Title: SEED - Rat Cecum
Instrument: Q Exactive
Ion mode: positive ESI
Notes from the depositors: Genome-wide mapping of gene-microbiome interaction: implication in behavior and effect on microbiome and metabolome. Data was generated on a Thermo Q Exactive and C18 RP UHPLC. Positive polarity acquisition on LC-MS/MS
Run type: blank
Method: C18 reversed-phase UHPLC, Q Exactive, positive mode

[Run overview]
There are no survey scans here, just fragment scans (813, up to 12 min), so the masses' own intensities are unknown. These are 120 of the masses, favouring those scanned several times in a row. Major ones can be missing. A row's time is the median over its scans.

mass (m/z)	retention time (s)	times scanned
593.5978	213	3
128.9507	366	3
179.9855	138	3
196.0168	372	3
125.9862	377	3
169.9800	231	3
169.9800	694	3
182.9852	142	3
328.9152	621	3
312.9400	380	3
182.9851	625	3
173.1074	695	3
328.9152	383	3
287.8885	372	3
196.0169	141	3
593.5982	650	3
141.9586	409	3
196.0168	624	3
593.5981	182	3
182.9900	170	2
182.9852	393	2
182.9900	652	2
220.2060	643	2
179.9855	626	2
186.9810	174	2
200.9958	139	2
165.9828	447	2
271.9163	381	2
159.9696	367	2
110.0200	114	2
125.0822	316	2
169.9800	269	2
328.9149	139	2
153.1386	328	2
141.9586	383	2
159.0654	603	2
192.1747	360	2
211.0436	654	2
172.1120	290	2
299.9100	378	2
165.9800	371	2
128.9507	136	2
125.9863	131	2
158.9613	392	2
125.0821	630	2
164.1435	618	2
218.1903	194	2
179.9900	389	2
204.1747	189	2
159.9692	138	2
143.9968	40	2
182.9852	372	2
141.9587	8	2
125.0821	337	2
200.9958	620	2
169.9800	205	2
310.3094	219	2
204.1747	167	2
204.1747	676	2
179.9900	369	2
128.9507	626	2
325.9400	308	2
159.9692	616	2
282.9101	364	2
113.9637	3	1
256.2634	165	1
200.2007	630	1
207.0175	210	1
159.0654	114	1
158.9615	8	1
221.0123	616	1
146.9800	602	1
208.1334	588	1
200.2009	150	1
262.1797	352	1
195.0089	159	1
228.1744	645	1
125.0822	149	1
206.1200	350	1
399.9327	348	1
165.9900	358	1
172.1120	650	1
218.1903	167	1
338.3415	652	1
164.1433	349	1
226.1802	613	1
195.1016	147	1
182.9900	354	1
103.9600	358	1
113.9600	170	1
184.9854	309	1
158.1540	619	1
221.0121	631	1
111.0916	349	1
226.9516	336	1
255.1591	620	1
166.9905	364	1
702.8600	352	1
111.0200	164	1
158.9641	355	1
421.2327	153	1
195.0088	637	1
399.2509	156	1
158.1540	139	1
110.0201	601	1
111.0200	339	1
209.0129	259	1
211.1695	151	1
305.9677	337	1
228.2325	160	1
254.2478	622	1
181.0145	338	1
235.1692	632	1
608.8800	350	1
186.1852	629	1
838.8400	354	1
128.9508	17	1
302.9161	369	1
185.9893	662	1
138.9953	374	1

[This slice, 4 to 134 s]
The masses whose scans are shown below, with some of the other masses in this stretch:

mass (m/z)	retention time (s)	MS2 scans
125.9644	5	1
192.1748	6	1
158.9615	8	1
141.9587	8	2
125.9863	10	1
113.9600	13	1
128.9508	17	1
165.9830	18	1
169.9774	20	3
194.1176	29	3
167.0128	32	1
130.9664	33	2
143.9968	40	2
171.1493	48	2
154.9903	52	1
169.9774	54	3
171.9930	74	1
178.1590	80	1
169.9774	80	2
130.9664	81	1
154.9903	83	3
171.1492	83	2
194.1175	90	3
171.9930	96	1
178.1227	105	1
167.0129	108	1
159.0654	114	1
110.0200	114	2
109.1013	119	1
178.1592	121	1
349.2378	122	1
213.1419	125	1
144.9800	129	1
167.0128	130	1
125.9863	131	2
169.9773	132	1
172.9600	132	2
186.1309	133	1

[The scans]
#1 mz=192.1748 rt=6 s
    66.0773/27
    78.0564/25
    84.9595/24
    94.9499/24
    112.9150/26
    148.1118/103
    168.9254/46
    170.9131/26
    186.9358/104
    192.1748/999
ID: Tentative composition C13H22N+.

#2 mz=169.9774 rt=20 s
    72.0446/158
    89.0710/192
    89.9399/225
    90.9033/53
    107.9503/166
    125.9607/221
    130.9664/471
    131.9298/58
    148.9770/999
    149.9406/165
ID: Likely inorganic or metal-containing ion. Estimated probability 0.80.

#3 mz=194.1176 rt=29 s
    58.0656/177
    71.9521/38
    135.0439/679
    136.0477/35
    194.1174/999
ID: Tentatively (4-carboxyphenyl)methyl-trimethylazanium, C[N+](C)(C)Cc1ccc(C(=O)O)cc1 or a related isomer (C11H16NO2, [M]+). Estimated probability 0.52.
Peak formulas, by exact mass: 194.1174: precursor | 135.0439: C8H7O2+ loss of C3H9N | 58.0656: C3H8N+
Structure candidates for C11H16NO2 [M]+, most likely first: (4-carboxyphenyl)methyl-trimethylazanium, C[N+](C)(C)Cc1ccc(C(=O)O)cc1, p=0.35 | (3-carboxyphenyl)methyl-trimethylazanium, C[N+](C)(C)Cc1cccc(C(=O)O)c1, p=0.06 | not listed, p=0.59

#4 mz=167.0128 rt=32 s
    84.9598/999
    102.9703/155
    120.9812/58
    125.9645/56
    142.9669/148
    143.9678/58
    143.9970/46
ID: Likely inorganic or metal-containing ion. Estimated probability 0.80.

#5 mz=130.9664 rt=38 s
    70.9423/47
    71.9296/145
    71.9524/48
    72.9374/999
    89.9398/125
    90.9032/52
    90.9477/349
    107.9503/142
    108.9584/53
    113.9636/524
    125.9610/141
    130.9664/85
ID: Likely inorganic or metal-containing ion. Estimated probability 0.80.

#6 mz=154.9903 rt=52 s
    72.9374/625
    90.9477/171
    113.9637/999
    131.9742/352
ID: Likely inorganic or metal-containing ion. Estimated probability 0.80.

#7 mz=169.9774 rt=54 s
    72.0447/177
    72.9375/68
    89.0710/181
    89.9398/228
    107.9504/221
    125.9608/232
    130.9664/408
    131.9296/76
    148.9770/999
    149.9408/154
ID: Likely inorganic or metal-containing ion. Estimated probability 0.80.

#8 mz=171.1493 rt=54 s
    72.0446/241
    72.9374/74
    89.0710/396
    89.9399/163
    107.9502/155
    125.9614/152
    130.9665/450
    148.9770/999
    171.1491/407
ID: Tentative composition C9H19N2O+. Some main peaks are unassigned, so the spectrum may be mixed.

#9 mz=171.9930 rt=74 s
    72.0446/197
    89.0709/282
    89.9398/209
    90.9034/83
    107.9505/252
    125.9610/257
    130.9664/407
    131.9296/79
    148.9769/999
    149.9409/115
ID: Likely inorganic or metal-containing ion. Estimated probability 0.80.

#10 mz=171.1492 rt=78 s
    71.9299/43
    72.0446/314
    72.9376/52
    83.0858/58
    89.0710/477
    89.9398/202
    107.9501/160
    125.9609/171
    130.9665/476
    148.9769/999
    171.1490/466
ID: Tentative composition C9H19N2O+. Some main peaks are unassigned, so the spectrum may be mixed.

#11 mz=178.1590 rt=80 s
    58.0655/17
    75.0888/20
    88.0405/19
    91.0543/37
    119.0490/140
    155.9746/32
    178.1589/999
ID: Tentative composition C12H20N+.

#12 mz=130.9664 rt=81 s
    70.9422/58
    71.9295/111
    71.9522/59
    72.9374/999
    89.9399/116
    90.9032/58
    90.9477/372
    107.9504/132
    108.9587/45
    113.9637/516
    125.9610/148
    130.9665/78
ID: Likely inorganic or metal-containing ion. Estimated probability 0.80.

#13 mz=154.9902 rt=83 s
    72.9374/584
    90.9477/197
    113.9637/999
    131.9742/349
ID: Likely inorganic or metal-containing ion. Estimated probability 0.80.

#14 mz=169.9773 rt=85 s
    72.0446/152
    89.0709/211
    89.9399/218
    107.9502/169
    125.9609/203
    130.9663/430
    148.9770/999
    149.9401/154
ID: Likely inorganic or metal-containing ion. Estimated probability 0.80.

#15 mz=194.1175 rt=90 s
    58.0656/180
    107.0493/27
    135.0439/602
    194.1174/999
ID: Tentatively (4-carboxyphenyl)methyl-trimethylazanium, C[N+](C)(C)Cc1ccc(C(=O)O)cc1 or a related isomer (C11H16NO2, [M]+). Estimated probability 0.52.
Peak formulas, by exact mass: 194.1174: precursor | 135.0439: C8H7O2+ loss of C3H9N | 107.0493: C7H7O+ loss of C4H9NO | 58.0656: C3H8N+
Structure candidates for C11H16NO2 [M]+, most likely first: (4-carboxyphenyl)methyl-trimethylazanium, C[N+](C)(C)Cc1ccc(C(=O)O)cc1, p=0.35 | (3-carboxyphenyl)methyl-trimethylazanium, C[N+](C)(C)Cc1cccc(C(=O)O)c1, p=0.06 | not listed, p=0.59

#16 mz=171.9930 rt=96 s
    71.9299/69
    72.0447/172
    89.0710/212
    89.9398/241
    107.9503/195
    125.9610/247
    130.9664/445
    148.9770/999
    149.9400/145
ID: Likely inorganic or metal-containing ion. Estimated probability 0.80.

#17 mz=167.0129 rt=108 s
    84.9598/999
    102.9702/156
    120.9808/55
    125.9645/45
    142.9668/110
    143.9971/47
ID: Likely inorganic or metal-containing ion. Estimated probability 0.80.

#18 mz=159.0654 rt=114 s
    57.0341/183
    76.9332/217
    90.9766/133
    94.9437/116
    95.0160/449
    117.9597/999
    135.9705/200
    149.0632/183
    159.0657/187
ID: Likely inorganic or metal-containing ion. Estimated probability 0.80.

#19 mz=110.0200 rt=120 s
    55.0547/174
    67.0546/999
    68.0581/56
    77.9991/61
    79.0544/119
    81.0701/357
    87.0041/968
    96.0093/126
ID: No confident formula. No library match.

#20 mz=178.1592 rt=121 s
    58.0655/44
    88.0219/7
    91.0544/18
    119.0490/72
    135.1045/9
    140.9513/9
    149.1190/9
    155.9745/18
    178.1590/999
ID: Tentative composition C12H20N+.

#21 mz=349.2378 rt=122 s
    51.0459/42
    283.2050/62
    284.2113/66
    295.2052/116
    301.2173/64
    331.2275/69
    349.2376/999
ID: Tentative composition C21H33O4+. Estimated probability 0.70.
Peak formulas, by exact mass: 349.2376: precursor | 331.2275: C21H31O3+ loss of H2O | 301.2173: C20H29O2+ loss of CH4O2 | 295.2052: C21H27O+ loss of 3 H2O | 283.2050: C20H27O+
Structure candidates for C21H32O4 [M+H]+, most likely first: 17,20,21-Trihydroxypregn-4-en-3-one, CC12CCC(=O)C=C1CCC1C2CCC2(C)C1CCC2(O)C(O)CO, p=0.27 | not listed, p=0.73

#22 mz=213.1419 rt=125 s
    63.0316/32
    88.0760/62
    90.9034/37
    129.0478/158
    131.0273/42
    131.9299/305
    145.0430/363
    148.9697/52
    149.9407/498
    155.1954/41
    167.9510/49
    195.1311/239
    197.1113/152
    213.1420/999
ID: Likely inorganic or metal-containing ion. A better scan would help confirm this. Estimated probability 0.78.

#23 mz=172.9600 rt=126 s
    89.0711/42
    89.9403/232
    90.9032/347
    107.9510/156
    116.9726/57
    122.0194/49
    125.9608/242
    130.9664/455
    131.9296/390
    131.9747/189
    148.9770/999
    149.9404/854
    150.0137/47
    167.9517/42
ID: Likely inorganic or metal-containing ion. Estimated probability 0.80.

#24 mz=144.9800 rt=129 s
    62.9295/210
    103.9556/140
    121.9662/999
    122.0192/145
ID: Likely inorganic or metal-containing ion. Estimated probability 0.80.

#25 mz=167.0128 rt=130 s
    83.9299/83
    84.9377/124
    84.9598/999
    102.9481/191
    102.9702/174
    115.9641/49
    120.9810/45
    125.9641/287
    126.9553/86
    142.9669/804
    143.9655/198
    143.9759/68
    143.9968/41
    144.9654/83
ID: Likely inorganic or metal-containing ion. Estimated probability 0.80.

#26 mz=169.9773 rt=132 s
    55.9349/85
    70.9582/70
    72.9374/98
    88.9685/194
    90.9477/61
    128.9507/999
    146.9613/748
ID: Likely inorganic or metal-containing ion. Estimated probability 0.80.

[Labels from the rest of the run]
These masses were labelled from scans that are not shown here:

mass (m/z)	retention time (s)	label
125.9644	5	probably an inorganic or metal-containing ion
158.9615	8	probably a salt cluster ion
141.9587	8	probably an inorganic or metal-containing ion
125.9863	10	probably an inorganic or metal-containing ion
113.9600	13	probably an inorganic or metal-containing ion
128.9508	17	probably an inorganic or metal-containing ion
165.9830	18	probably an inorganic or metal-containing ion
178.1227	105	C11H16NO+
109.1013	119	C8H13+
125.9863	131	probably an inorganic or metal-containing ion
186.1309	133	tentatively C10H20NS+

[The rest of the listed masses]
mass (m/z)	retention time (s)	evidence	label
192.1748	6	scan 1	tentatively C13H22N+
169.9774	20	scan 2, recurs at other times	probably an inorganic or metal-containing ion (perhaps background, or a peak's tail)
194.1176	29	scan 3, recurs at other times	tentatively (4-carboxyphenyl)methyl-trimethylazanium or an isomer, C11H16NO2 [M]+, usually a lab contaminant (perhaps background, or a peak's tail)
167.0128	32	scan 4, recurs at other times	probably an inorganic or metal-containing ion (perhaps background, or a peak's tail)
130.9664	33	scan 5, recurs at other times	probably an inorganic or metal-containing ion (perhaps background, or a peak's tail)
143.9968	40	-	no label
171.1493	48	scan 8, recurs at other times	tentatively C9H19N2O+ (the spectrum may be mixed) (perhaps background, or a peak's tail)
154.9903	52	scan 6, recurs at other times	probably an inorganic or metal-containing ion (perhaps background, or a peak's tail)
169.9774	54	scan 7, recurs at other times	probably an inorganic or metal-containing ion (perhaps background, or a peak's tail)
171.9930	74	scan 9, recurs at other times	probably an inorganic or metal-containing ion (perhaps background, or a peak's tail)
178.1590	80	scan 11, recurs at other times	tentatively C12H20N+ (perhaps background, or a peak's tail)
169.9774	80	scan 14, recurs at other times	probably an inorganic or metal-containing ion (perhaps background, or a peak's tail)
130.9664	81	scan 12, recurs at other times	probably an inorganic or metal-containing ion (perhaps background, or a peak's tail)
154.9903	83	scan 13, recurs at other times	probably an inorganic or metal-containing ion (perhaps background, or a peak's tail)
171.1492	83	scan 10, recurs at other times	tentatively C9H19N2O+ (the spectrum may be mixed) (perhaps background, or a peak's tail)
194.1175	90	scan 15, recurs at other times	tentatively (4-carboxyphenyl)methyl-trimethylazanium or an isomer, C11H16NO2 [M]+, usually a lab contaminant (perhaps background, or a peak's tail)
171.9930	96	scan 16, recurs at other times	probably an inorganic or metal-containing ion (perhaps background, or a peak's tail)
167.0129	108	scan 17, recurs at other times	probably an inorganic or metal-containing ion (perhaps background, or a peak's tail)
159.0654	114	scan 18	probably an inorganic or metal-containing ion
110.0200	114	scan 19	no label
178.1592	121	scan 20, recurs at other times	tentatively C12H20N+ (perhaps background, or a peak's tail)
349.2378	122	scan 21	tentatively C21H33O4+
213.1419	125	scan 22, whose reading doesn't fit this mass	no label
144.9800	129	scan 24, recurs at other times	probably an inorganic or metal-containing ion (perhaps background, or a peak's tail)
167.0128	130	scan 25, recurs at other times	probably an inorganic or metal-containing ion (perhaps background, or a peak's tail)
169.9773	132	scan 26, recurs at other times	probably an inorganic or metal-containing ion (perhaps background, or a peak's tail)
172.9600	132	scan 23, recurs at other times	probably an inorganic or metal-containing ion (perhaps background, or a peak's tail)